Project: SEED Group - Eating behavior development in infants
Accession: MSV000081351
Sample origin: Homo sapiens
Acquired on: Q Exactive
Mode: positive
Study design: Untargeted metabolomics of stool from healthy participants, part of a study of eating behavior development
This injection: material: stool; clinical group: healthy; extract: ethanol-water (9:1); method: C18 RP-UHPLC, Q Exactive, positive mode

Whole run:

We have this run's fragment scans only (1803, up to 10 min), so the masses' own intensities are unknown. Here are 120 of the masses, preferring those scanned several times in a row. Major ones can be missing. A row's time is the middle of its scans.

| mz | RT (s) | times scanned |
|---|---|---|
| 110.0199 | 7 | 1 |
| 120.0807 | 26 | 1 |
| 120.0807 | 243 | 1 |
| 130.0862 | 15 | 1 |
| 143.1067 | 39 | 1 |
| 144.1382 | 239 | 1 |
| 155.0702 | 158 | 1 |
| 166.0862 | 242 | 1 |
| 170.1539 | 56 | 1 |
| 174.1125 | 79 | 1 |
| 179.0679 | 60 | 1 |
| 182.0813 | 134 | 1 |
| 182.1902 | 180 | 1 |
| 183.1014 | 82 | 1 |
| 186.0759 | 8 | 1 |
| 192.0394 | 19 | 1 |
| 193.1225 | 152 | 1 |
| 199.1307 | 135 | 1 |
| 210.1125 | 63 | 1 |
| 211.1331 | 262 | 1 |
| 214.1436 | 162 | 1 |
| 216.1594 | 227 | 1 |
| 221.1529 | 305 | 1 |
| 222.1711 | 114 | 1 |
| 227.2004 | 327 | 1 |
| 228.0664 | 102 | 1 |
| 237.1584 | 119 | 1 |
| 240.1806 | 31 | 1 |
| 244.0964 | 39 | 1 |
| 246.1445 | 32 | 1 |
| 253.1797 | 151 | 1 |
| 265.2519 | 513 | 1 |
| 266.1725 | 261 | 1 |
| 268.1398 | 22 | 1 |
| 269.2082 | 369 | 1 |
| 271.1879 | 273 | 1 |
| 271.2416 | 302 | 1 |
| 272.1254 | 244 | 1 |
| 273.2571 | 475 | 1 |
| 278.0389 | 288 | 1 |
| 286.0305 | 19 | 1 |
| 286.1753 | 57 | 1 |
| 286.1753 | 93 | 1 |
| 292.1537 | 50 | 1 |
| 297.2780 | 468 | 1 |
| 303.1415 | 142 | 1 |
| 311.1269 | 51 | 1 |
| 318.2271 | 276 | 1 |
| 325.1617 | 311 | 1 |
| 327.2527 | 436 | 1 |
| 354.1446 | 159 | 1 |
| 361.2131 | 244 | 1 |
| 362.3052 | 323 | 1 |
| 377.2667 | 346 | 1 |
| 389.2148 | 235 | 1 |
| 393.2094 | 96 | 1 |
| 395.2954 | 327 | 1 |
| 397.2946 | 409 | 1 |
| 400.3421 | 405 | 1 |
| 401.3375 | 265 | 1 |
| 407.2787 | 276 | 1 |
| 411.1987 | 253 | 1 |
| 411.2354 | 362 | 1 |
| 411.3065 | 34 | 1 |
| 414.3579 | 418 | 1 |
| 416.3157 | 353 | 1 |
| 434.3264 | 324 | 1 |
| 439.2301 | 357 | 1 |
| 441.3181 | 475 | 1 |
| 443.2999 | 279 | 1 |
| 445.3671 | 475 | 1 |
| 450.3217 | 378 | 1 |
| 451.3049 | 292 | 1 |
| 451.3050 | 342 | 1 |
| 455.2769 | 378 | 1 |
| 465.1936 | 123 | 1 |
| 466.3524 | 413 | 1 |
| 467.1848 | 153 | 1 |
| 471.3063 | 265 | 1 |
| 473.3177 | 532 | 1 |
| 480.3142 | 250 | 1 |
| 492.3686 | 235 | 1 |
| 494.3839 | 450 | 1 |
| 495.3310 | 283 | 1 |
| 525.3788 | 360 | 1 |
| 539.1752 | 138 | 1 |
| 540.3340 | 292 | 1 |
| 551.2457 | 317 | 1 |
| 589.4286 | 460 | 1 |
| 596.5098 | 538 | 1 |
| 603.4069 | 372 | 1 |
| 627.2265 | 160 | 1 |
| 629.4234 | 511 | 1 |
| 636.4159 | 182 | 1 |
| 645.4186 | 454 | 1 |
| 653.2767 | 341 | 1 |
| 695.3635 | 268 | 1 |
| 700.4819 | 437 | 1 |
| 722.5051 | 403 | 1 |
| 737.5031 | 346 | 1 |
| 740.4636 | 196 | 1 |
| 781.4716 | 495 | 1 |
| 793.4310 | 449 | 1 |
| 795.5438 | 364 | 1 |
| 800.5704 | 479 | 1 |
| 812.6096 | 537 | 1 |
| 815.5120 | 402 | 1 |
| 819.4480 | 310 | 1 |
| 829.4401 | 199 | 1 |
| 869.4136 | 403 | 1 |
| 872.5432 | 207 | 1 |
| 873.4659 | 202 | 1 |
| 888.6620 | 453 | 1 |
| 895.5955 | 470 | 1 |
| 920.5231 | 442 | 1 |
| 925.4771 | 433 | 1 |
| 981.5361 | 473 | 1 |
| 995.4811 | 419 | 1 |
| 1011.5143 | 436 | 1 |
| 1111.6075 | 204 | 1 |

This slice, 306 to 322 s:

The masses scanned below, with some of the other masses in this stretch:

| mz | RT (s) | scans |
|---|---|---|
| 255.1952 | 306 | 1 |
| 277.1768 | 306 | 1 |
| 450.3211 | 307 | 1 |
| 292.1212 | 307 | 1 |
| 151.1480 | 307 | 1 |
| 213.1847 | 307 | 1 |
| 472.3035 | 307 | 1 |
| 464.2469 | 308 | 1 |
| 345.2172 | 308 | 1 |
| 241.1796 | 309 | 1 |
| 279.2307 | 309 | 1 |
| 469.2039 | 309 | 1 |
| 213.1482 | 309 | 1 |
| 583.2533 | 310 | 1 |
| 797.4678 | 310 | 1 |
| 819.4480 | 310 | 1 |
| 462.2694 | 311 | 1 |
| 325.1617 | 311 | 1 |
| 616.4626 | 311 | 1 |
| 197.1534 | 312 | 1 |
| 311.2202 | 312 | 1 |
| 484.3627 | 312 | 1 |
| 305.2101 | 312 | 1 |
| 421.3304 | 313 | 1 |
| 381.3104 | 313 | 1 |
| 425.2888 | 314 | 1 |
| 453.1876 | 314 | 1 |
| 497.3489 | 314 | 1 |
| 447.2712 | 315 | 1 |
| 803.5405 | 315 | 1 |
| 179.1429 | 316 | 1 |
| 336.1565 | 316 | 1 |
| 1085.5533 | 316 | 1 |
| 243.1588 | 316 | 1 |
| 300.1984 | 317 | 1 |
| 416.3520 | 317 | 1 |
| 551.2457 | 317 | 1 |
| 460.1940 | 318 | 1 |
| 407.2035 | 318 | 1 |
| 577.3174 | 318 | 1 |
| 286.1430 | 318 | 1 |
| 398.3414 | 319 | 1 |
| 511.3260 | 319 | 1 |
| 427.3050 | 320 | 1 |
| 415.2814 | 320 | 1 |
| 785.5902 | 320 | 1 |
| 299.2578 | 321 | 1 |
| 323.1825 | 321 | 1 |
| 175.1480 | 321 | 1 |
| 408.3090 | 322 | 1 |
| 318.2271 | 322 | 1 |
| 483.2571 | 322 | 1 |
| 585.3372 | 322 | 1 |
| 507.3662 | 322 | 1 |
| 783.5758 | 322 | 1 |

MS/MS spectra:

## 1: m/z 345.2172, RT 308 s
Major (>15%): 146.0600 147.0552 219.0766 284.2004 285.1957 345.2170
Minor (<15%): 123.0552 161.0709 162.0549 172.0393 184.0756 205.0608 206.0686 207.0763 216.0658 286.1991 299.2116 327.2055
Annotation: Likely formula C20H28N2O3 ([M+H]+, ion C20H29N2O3+).
Peaks:
m/z 146.0600 C9H8NO+
m/z 147.0552 C8H7N2O+
m/z 161.0709 C9H9N2O+
m/z 162.0549 C9H8NO2+
m/z 172.0393 C10H6NO2+
m/z 184.0756 C12H10NO+
m/z 205.0608 C10H9N2O3+
m/z 206.0686 C10H10N2O3+•
m/z 207.0763 C10H11N2O3+
m/z 216.0658 C12H10NO3+
m/z 219.0766 C11H11N2O3+
m/z 284.2004 C19H26NO+
m/z 285.1957 C18H25N2O+
m/z 345.2170 C20H29N2O3+ precursor

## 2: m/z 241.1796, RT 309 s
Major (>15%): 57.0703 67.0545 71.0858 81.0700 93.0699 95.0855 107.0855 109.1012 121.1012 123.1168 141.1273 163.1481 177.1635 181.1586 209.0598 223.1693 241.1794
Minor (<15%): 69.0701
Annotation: Composition C14H25O3+; not identified further.
Peaks:
m/z 57.0703 C4H9+
m/z 67.0545 C5H7+
m/z 69.0701 C5H9+
m/z 71.0858 C5H11+
m/z 81.0700 C6H9+
m/z 93.0699 C7H9+
m/z 95.0855 C7H11+
m/z 107.0855 C8H11+
m/z 109.1012 C8H13+
m/z 123.1168 C9H15+
m/z 141.1273 C9H17O+
m/z 163.1481 C12H19+
m/z 177.1635 C13H21+
m/z 181.1586 C12H21O+
m/z 223.1693 C14H23O2+
m/z 241.1794 C14H25O3+ precursor
Candidates for C14H26O4 [M+H-H2O]+, with the chance of each:
CCCCCCCCC(=O)CCC(O)CC(=O)O (in silico), p=0.09
6-hydroxy-4-oxotetradecanoic acid, CCCCCCCCC(O)CC(=O)CCC(=O)O, p=0.04
other, p=0.87

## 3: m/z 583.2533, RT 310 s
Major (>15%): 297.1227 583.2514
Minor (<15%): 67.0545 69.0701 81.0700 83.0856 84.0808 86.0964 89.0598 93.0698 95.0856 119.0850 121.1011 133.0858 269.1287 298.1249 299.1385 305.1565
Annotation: Best ion formula, uncertain: C33H35N4O6+.
Peaks:
m/z 81.0700 C6H9+
m/z 83.0856 C6H11+
m/z 84.0808 C5H10N+
m/z 86.0964 C5H12N+
m/z 93.0698 C7H9+
m/z 95.0856 C7H11+
m/z 119.0850 C9H11+
m/z 269.1287 C16H17N2O2+
m/z 297.1227 C17H17N2O3+
m/z 299.1385 C17H19N2O3+
m/z 583.2514 C33H35N4O6+ precursor

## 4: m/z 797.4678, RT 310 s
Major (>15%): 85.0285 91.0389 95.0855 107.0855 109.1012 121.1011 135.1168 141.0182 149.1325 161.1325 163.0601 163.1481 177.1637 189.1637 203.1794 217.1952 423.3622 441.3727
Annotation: Tentatively Soyasaponin III, CC1(C)CC(O)C2(C)CCC3(C)C(=CCC4C5(C)CCC(OC6OC(C(=O)O)C(O)C(O)C6OC6OC(CO)C(O)C(O)C6O)C(C)(CO)C5CCC43C)C2C1 or a related isomer (C42H68O14, [M+H]+).
Peaks:
m/z 85.0285 C4H5O2+
m/z 91.0389 C3H7O3+
m/z 95.0855 C7H11+
m/z 107.0855 C8H11+
m/z 109.1012 C8H13+
m/z 135.1168 C10H15+
m/z 141.0182 C6H5O4+
m/z 149.1325 C11H17+
m/z 161.1325 C12H17+
m/z 163.0601 C6H11O5+
m/z 163.1481 C12H19+
m/z 177.1637 C13H21+
m/z 189.1637 C14H21+
m/z 203.1794 C15H23+
m/z 217.1952 C16H25+
m/z 423.3622 C30H47O+
m/z 441.3727 C30H49O2+
Candidates for C42H68O14 [M+H]+, with the chance of each:
Soyasaponin III, CC1(C)CC(O)C2(C)CCC3(C)C(=CCC4C5(C)CCC(OC6OC(C(=O)O)C(O)C(O)C6OC6OC(CO)C(O)C(O)C6O)C(C)(CO)C5CCC43C)C2C1, p=0.29
other, p=0.71

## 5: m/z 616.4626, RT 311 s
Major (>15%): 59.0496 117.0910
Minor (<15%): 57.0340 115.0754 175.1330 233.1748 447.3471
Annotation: Likely PPG (10), CC(O)COC(C)COC(C)COC(C)COC(C)COC(C)COC(C)COC(C)COC(C)COC(C)CO (C30H62O11, [M+NH4]+). Likely class: Organooxygen compounds.
Peaks:
m/z 57.0340 C3H5O+
m/z 59.0496 C3H7O+
m/z 115.0754 C6H11O2+
m/z 117.0910 C6H13O2+
m/z 175.1330 C9H19O3+
Candidates for C30H62O11 [M+NH4]+, with the chance of each:
PPG (10), CC(O)COC(C)COC(C)COC(C)COC(C)COC(C)COC(C)COC(C)COC(C)COC(C)CO, p=0.81
CC(O)COC(C)COC(C)COC(C)COC(C)COCC(C)OCC(C)OCC(C)OCC(C)OCC(C)O, p=0.06
other, p=0.13

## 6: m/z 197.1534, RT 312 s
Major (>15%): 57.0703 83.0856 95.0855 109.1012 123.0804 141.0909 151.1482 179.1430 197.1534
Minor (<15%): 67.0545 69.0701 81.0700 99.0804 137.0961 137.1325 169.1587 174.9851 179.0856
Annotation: Likely formula C12H20O2 ([M+H]+, ion C12H21O2+).
Peaks:
m/z 57.0703 C4H9+
m/z 67.0545 C5H7+
m/z 69.0701 C5H9+
m/z 81.0700 C6H9+
m/z 83.0856 C6H11+
m/z 95.0855 C7H11+
m/z 99.0804 C6H11O+
m/z 109.1012 C8H13+
m/z 123.0804 C8H11O+
m/z 137.0961 C9H13O+
m/z 137.1325 C10H17+
m/z 141.0909 C8H13O2+
m/z 151.1482 C11H19+
m/z 169.1587 C11H21O+
m/z 179.1430 C12H19O+
m/z 197.1534 C12H21O2+ precursor

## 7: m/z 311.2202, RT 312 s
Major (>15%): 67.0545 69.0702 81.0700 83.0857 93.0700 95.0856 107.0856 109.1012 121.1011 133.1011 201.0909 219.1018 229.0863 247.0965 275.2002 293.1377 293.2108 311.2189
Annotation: Neutral losses: H2O to 293.2108, 2 H2O to 275.2002. Fragments with one fitting formula: 133.1011 C10H13+, 109.1012 C8H13+, 107.0856 C8H11+, 95.0856 C7H11+, 93.0700 C7H9+, 83.0857 C6H11+, 81.0700 C6H9+, 69.0702 C5H9+, 67.0545 C5H7+.

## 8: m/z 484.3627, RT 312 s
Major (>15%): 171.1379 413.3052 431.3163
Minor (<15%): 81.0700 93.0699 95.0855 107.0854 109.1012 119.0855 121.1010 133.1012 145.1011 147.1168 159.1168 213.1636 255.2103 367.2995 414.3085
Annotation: Likely formula C27H46O6 ([M+NH4]+, ion C27H50NO6+). Likely class: Steroids and steroid derivatives.
Peaks:
m/z 81.0700 C6H9+
m/z 93.0699 C7H9+
m/z 95.0855 C7H11+
m/z 107.0854 C8H11+
m/z 109.1012 C8H13+
m/z 119.0855 C9H11+
m/z 133.1012 C10H13+
m/z 145.1011 C11H13+
m/z 147.1168 C11H15+
m/z 159.1168 C12H15+
m/z 171.1379 C10H19O2+
m/z 213.1636 C16H21+
m/z 255.2103 C19H27+
m/z 367.2995 C26H39O+
m/z 413.3052 C27H41O3+
m/z 431.3163 C27H43O4+
Candidates for C27H46O6 [M+NH4]+, with the chance of each:
CC(CCC(O)C(C)C(=O)O)C1CCC2C3C(O)CC4CC(O)CCC4(C)C3CC(O)C12C, p=0.12
CC(CCCC(C)(O)C(=O)O)C1CCC2C3C(O)CC4CC(O)CCC4(C)C3CC(O)C12C, p=0.06
CC(CCC(O)C(C)C1C(O)CC2C3C(O)CC4CC(O)CCC4(C)C3CCC21C)C(=O)O, p=0.03
other, p=0.79

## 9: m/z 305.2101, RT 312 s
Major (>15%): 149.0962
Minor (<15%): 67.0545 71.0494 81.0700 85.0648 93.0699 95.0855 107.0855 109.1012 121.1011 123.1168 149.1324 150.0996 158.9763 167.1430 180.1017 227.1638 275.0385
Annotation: Best ion formula, uncertain: C19H29O3+.
Peaks:
m/z 67.0545 C5H7+
m/z 81.0700 C6H9+
m/z 85.0648 C5H9O+
m/z 93.0699 C7H9+
m/z 95.0855 C7H11+
m/z 107.0855 C8H11+
m/z 109.1012 C8H13+
m/z 123.1168 C9H15+
m/z 149.0962 C10H13O+
m/z 149.1324 C11H17+
m/z 167.1430 C11H19O+

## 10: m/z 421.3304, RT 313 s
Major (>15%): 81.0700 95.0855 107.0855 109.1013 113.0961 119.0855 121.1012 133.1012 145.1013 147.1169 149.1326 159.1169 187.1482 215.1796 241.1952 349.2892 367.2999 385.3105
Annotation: Composition C26H45O4+; not identified further. Likely class: Steroids and steroid derivatives.
Peaks:
m/z 81.0700 C6H9+
m/z 95.0855 C7H11+
m/z 107.0855 C8H11+
m/z 109.1013 C8H13+
m/z 113.0961 C7H13O+
m/z 119.0855 C9H11+
m/z 133.1012 C10H13+
m/z 145.1013 C11H13+
m/z 147.1169 C11H15+
m/z 149.1326 C11H17+
m/z 159.1169 C12H15+
m/z 187.1482 C14H19+
m/z 215.1796 C16H23+
m/z 349.2892 C26H37+
m/z 367.2999 C26H39O+
m/z 385.3105 C26H41O2+

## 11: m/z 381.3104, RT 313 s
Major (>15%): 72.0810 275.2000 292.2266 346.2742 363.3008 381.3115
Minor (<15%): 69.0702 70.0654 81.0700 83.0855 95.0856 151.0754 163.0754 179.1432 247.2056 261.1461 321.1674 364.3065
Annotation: Best ion formula, uncertain: C22H41N2O3+.
Peaks:
m/z 69.0702 C5H9+
m/z 70.0654 C4H8N+
m/z 72.0810 C4H10N+
m/z 81.0700 C6H9+
m/z 83.0855 C6H11+
m/z 95.0856 C7H11+
m/z 151.0754 C9H11O2+
m/z 163.0754 C10H11O2+
m/z 179.1432 C12H19O+
m/z 247.2056 C17H27O+
m/z 292.2266 C18H30NO2+
m/z 346.2742 C22H36NO2+
m/z 363.3008 C22H39N2O2+
m/z 381.3115 C22H41N2O3+ precursor

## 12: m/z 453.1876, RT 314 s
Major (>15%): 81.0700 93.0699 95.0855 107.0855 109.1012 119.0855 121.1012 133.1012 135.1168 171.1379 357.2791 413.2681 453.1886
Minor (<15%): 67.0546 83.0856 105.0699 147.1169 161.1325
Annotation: Likely formula C24H30O7 ([M+Na]+, ion C24H30NaO7+). Another ion of the same compound would help confirm this.
Peaks:
m/z 67.0546 C5H7+
m/z 81.0700 C6H9+
m/z 83.0856 C6H11+
m/z 93.0699 C7H9+
m/z 95.0855 C7H11+
m/z 105.0699 C8H9+
m/z 107.0855 C8H11+
m/z 109.1012 C8H13+
m/z 119.0855 C9H11+
m/z 133.1012 C10H13+
m/z 135.1168 C10H15+
m/z 147.1169 C11H15+
m/z 161.1325 C12H17+
m/z 171.1379 C10H19O2+
m/z 453.1886 C24H30NaO7+ precursor

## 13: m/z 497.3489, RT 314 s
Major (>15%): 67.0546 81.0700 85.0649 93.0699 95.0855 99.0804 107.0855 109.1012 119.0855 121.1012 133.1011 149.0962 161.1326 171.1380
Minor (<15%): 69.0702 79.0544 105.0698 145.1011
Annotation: Best ion formula, uncertain: C28H49O7+. Another ion of the same compound would help confirm this.
Peaks:
m/z 67.0546 C5H7+
m/z 69.0702 C5H9+
m/z 79.0544 C6H7+
m/z 81.0700 C6H9+
m/z 85.0649 C5H9O+
m/z 93.0699 C7H9+
m/z 95.0855 C7H11+
m/z 99.0804 C6H11O+
m/z 105.0698 C8H9+
m/z 107.0855 C8H11+
m/z 109.1012 C8H13+
m/z 119.0855 C9H11+
m/z 133.1011 C10H13+
m/z 145.1011 C11H13+
m/z 149.0962 C10H13O+
m/z 161.1326 C12H17+
m/z 171.1380 C10H19O2+

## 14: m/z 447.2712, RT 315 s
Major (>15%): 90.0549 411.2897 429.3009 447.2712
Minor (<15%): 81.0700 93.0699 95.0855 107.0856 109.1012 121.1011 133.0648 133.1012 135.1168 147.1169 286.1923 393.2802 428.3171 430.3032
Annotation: Likely formula C24H40O6 ([M+Na]+, ion C24H40NaO6+).

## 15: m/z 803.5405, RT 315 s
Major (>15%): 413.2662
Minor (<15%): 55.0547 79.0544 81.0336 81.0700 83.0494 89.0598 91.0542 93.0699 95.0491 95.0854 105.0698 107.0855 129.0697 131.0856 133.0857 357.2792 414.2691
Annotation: Composition C48H76NaO8+; not identified further. Another ion of the same compound would help confirm this.
Peaks:
m/z 55.0547 C4H7+
m/z 79.0544 C6H7+
m/z 81.0336 C5H5O+
m/z 81.0700 C6H9+
m/z 83.0494 C5H7O+
m/z 91.0542 C7H7+
m/z 93.0699 C7H9+
m/z 95.0491 C6H7O+
m/z 95.0854 C7H11+
m/z 105.0698 C8H9+
m/z 107.0855 C8H11+
m/z 131.0856 C10H11+
m/z 357.2792 C24H37O2+

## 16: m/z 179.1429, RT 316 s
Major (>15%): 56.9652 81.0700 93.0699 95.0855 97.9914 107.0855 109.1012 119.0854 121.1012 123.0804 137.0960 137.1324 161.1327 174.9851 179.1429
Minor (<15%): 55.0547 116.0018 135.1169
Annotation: Elutes with scan 6, and the two masses fit one molecule, C12H20O2, as [M+H]+ there and [M+H-H2O]+ here. The ion is then C12H19O+.
Peaks:
m/z 55.0547 C4H7+
m/z 81.0700 C6H9+
m/z 93.0699 C7H9+
m/z 95.0855 C7H11+
m/z 107.0855 C8H11+
m/z 109.1012 C8H13+
m/z 119.0854 C9H11+
m/z 123.0804 C8H11O+
m/z 135.1169 C10H15+
m/z 137.0960 C9H13O+
m/z 137.1324 C10H17+
m/z 161.1327 C12H17+
m/z 179.1429 C12H19O+ precursor

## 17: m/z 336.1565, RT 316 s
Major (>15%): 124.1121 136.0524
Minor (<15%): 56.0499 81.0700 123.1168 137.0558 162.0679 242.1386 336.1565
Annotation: Best ion formula, uncertain: C15H27ClNO5+.
Peaks:
m/z 123.1168 C9H15+
m/z 124.1121 C8H14N+
m/z 136.0524 C5H11ClNO+
m/z 242.1386 C12H20NO4+
m/z 336.1565 C15H27ClNO5+ precursor
Candidates for C15H26ClNO5 [M+H]+, with the chance of each:
CC1(C)CC(OC(=O)CCC(=O)O)CC(C)(C)N1OCCCl (in silico), p=0.15
other, p=0.85

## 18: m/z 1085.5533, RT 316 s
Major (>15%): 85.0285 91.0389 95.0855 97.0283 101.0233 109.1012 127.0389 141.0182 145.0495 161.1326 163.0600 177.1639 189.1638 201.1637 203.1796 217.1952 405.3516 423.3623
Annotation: Composition C54H85O22+; not identified further.
Peaks:
m/z 85.0285 C4H5O2+
m/z 91.0389 C3H7O3+
m/z 95.0855 C7H11+
m/z 97.0283 C5H5O2+
m/z 101.0233 C4H5O3+
m/z 109.1012 C8H13+
m/z 127.0389 C6H7O3+
m/z 141.0182 C6H5O4+
m/z 145.0495 C6H9O4+
m/z 161.1326 C12H17+
m/z 163.0600 C6H11O5+
m/z 177.1639 C13H21+
m/z 189.1638 C14H21+
m/z 201.1637 C15H21+
m/z 203.1796 C15H23+
m/z 217.1952 C16H25+
m/z 405.3516 C30H45+
m/z 423.3623 C30H47O+

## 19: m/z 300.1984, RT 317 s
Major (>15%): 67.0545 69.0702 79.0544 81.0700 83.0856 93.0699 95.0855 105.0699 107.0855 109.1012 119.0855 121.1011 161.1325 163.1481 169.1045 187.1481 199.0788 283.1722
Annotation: Composition C16H30NO2S+; not identified further.
Peaks:
m/z 67.0545 C5H7+
m/z 69.0702 C5H9+
m/z 79.0544 C6H7+
m/z 81.0700 C6H9+
m/z 83.0856 C6H11+
m/z 93.0699 C7H9+
m/z 95.0855 C7H11+
m/z 105.0699 C8H9+
m/z 107.0855 C8H11+
m/z 109.1012 C8H13+
m/z 119.0855 C9H11+
m/z 161.1325 C12H17+
m/z 163.1481 C12H19+
m/z 169.1045 C10H17S+
m/z 187.1481 C14H19+
m/z 199.0788 C10H15O2S+
m/z 283.1722 C16H27O2S+

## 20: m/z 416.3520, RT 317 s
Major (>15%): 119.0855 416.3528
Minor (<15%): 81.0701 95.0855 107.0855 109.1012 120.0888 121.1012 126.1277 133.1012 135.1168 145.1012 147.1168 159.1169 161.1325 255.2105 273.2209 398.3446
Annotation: Likely Tomatidine, CC1CCC2(NC1)OC1CC3C4CCC5CC(O)CCC5(C)C4CCC3(C)C1C2C or a close isomer (C27H45NO2, [M+H]+). Likely class: Steroids and steroid derivatives.
Peaks:
m/z 81.0701 C6H9+
m/z 95.0855 C7H11+
m/z 107.0855 C8H11+
m/z 109.1012 C8H13+
m/z 119.0855 C9H11+
m/z 126.1277 C8H16N+
m/z 133.1012 C10H13+
m/z 135.1168 C10H15+
m/z 145.1012 C11H13+
m/z 147.1168 C11H15+
m/z 159.1169 C12H15+
m/z 161.1325 C12H17+
m/z 255.2105 C19H27+
m/z 273.2209 C19H29O+
m/z 416.3528 C27H46NO2+ precursor
Candidates for C27H45NO2 [M+H]+, with the chance of each:
Tomatidine, CC1CCC2(NC1)OC1CC3C4CCC5CC(O)CCC5(C)C4CCC3(C)C1C2C, p=0.48
CC1=C(CCC(C)CN)OC2CC3C4CCC5CC(O)CCC5(C)C4CCC3(C)C12, p=0.06
other, p=0.46

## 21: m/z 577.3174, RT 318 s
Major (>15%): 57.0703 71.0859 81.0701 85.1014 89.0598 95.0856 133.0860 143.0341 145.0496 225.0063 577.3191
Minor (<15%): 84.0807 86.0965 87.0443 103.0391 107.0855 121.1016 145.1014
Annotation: Fragments with one fitting formula: 145.1014 C11H13+, 107.0855 C8H11+, 103.0391 C4H7O3+, 95.0856 C7H11+, 89.0598 C4H9O2+, 87.0443 C4H7O2+, 86.0965 C5H12N+, 85.1014 C6H13+, 84.0807 C5H10N+, 81.0701 C6H9+, 71.0859 C5H11+, 57.0703 C4H9+. Possible markers: 89.0598 (polyethylene glycol unit), 86.0965 (leucine or isoleucine immonium).

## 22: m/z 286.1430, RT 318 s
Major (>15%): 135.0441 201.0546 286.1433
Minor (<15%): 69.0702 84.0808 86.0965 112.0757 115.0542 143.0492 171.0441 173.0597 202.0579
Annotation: Piperine, C17H19NO3, [M+H]+, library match (level 2). SMILES C(=CC=Cc1ccc2c(c1)OCO2)C(=O)N1CCCCC1. (Alkaloids and derivatives).
Peaks:
m/z 69.0702 C5H9+
m/z 84.0808 C5H10N+ tetrahydropyridinium (piperidine type)
m/z 86.0965 C5H12N+
m/z 112.0757 C6H10NO+
m/z 115.0542 C9H7+
m/z 135.0441 C8H7O2+
m/z 143.0492 C10H7O+
m/z 171.0441 C11H7O2+
m/z 173.0597 C11H9O2+
m/z 201.0546 C12H9O3+
m/z 286.1433 C17H20NO3+ precursor

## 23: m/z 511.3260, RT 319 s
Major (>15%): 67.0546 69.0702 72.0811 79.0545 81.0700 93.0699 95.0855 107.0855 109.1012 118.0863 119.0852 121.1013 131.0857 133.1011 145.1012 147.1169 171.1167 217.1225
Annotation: Best ion formula, uncertain: C28H47O8+. A better scan would help confirm this.
Peaks:
m/z 67.0546 C5H7+
m/z 69.0702 C5H9+
m/z 79.0545 C6H7+
m/z 81.0700 C6H9+
m/z 93.0699 C7H9+
m/z 95.0855 C7H11+
m/z 107.0855 C8H11+
m/z 109.1012 C8H13+
m/z 119.0852 C9H11+
m/z 131.0857 C10H11+
m/z 133.1011 C10H13+
m/z 145.1012 C11H13+
m/z 147.1169 C11H15+
m/z 171.1167 C13H15+
m/z 217.1225 C14H17O2+

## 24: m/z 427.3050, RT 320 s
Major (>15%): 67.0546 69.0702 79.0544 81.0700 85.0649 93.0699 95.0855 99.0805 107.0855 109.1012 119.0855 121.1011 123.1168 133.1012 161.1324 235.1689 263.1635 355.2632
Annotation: Fragments with one fitting formula: 161.1324 C12H17+, 133.1012 C10H13+, 123.1168 C9H15+, 119.0855 C9H11+, 109.1012 C8H13+, 107.0855 C8H11+, 95.0855 C7H11+, 93.0699 C7H9+, 81.0700 C6H9+, 79.0544 C6H7+, 69.0702 C5H9+, 67.0546 C5H7+.

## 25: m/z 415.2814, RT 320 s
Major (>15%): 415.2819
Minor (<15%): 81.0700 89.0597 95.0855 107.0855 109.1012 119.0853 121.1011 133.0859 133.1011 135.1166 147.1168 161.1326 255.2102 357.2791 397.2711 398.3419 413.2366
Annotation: [M+Na]+ of C24H40O4: ChenoDeoxyCholic acid, CC(CCC(=O)O)C1CCC2C3C(O)CC4CC(O)CCC4(C)C3CCC12C, or an isomer much like it. Likely class: Steroids and steroid derivatives.
Peaks:
m/z 81.0700 C6H9+
m/z 95.0855 C7H11+
m/z 107.0855 C8H11+
m/z 109.1012 C8H13+
m/z 119.0853 C9H11+
m/z 133.1011 C10H13+
m/z 135.1166 C10H15+
m/z 147.1168 C11H15+
m/z 161.1326 C12H17+
m/z 255.2102 C19H27+
m/z 357.2791 C24H37O2+
m/z 397.2711 C24H38NaO3+
m/z 415.2819 C24H40NaO4+ precursor

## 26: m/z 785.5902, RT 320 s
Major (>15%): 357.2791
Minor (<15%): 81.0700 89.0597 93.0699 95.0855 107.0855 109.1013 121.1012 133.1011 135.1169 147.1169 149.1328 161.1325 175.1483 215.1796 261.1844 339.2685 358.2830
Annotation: Appears at about the same time as scan 25, and the two masses fit one molecule, C24H40O4, as [M+Na]+ there and [2M+H]+ here. The ion is then C48H81O8+.
Peaks:
m/z 81.0700 C6H9+
m/z 93.0699 C7H9+
m/z 95.0855 C7H11+
m/z 107.0855 C8H11+
m/z 109.1013 C8H13+
m/z 133.1011 C10H13+
m/z 135.1169 C10H15+
m/z 147.1169 C11H15+
m/z 149.1328 C11H17+
m/z 161.1325 C12H17+
m/z 175.1483 C13H19+
m/z 215.1796 C16H23+
m/z 261.1844 C17H25O2+
m/z 339.2685 C24H35O+
m/z 357.2791 C24H37O2+

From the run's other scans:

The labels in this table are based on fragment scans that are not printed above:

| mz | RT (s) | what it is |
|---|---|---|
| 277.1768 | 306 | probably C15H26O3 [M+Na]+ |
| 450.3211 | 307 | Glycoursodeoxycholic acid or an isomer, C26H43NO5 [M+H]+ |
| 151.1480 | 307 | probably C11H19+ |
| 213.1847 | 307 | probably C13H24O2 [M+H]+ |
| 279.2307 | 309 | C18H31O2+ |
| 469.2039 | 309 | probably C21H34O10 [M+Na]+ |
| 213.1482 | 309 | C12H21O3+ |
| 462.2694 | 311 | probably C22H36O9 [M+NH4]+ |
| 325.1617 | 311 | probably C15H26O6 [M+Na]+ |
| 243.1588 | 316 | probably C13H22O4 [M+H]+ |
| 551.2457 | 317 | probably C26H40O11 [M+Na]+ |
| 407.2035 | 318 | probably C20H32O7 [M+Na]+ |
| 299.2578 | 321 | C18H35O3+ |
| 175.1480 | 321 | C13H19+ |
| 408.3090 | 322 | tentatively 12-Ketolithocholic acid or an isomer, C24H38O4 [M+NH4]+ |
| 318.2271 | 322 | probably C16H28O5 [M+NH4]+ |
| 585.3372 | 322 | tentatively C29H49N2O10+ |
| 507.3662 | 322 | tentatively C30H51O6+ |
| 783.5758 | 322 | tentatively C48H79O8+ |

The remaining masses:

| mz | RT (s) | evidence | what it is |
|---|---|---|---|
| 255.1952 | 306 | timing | probably [M+H]+ of the molecule that gives 277.1768 (C15H26O3) |
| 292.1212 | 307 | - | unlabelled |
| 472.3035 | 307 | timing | probably [M+Na]+ of the molecule that gives 450.3211 (Glycoursodeoxycholic acid or an isomer) |
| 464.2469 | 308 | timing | probably [M+NH4]+ of the molecule that gives 469.2039 (C21H34O10) |
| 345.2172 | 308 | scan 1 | probably C20H28N2O3 [M+H]+ |
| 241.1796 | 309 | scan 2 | C14H25O3+ |
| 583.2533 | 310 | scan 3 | tentatively C33H35N4O6+ |
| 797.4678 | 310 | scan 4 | tentatively Soyasaponin III or an isomer, C42H68O14 [M+H]+ |
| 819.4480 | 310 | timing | probably [M+Na]+ of the molecule that gives 797.4678 (tentatively Soyasaponin III or an isomer) |
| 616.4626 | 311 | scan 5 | likely PPG (10), C30H62O11 [M+NH4]+, usually a lab contaminant |
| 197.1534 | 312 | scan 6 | probably C12H20O2 [M+H]+ |
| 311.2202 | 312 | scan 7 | unlabelled |
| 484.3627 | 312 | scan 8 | probably C27H46O6 [M+NH4]+ |
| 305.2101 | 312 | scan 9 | tentatively C19H29O3+ |
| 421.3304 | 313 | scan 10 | C26H45O4+ |
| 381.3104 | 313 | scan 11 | tentatively C22H41N2O3+ |
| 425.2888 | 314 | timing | probably [M+H]+ of the molecule that gives 447.2712 (C24H40O6) |
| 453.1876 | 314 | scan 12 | probably C24H30O7 [M+Na]+ |
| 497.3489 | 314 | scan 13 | tentatively C28H49O7+ |
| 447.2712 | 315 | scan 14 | probably C24H40O6 [M+Na]+ |
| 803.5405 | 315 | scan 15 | probably C48H76NaO8+ |
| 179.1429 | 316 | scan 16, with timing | probably [M+H-H2O]+ of the molecule that gives 197.1534 (C12H20O2) |
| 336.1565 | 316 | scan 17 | tentatively C15H27ClNO5+ |
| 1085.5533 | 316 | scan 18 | C54H85O22+ |
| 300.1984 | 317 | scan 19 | C16H30NO2S+ |
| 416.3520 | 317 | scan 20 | likely Tomatidine or an isomer, C27H45NO2 [M+H]+ |
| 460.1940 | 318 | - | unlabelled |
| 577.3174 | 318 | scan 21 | unlabelled |
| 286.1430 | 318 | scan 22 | putatively Piperine, C17H19NO3 [M+H]+ |
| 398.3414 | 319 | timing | probably [M+H-H2O]+ of the molecule that gives 416.3520 (likely Tomatidine or an isomer) |
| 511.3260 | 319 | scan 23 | tentatively C28H47O8+ |
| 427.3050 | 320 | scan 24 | unlabelled |
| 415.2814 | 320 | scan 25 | ChenoDeoxyCholic acid or an isomer, C24H40O4 [M+Na]+ |
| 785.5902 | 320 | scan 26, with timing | probably [2M+H]+ of the molecule that gives 415.2814 (ChenoDeoxyCholic acid or an isomer) |
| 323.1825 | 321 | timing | probably [M+Na]+ of the molecule that gives 318.2271 (C16H28O5) |
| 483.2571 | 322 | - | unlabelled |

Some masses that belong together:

- At 306 s, 2 masses probably come from one molecule, C15H26O3: 277.1768 [M+Na]+ and 255.1952 [M+H]+.
- At 307 s, 2 masses probably come from one molecule, Glycoursodeoxycholic acid or an isomer (C26H43NO5): 450.3211 [M+H]+ and 472.3035 [M+Na]+.
- At 309 s, 2 masses probably come from one molecule, C21H34O10: 469.2039 [M+Na]+ and 464.2469 [M+NH4]+.
- At 310 s, 2 masses probably come from one molecule, tentatively Soyasaponin III or an isomer (C42H68O14): 797.4678 [M+H]+ and 819.4480 [M+Na]+.
- At 312 s, 2 masses probably come from one molecule, C12H20O2: 197.1534 [M+H]+ and 179.1429 [M+H-H2O]+.
- At 315 s, 2 masses probably come from one molecule, C24H40O6: 447.2712 [M+Na]+ and 425.2888 [M+H]+.
- At 317 s, 2 masses probably come from one molecule, likely Tomatidine or an isomer (C27H45NO2): 416.3520 [M+H]+ and 398.3414 [M+H-H2O]+.
- At 320 s, 2 masses probably come from one molecule, ChenoDeoxyCholic acid or an isomer (C24H40O4): 415.2814 [M+Na]+ and 785.5902 [2M+H]+.
- At 322 s, 2 masses probably come from one molecule, C16H28O5: 318.2271 [M+NH4]+ and 323.1825 [M+Na]+.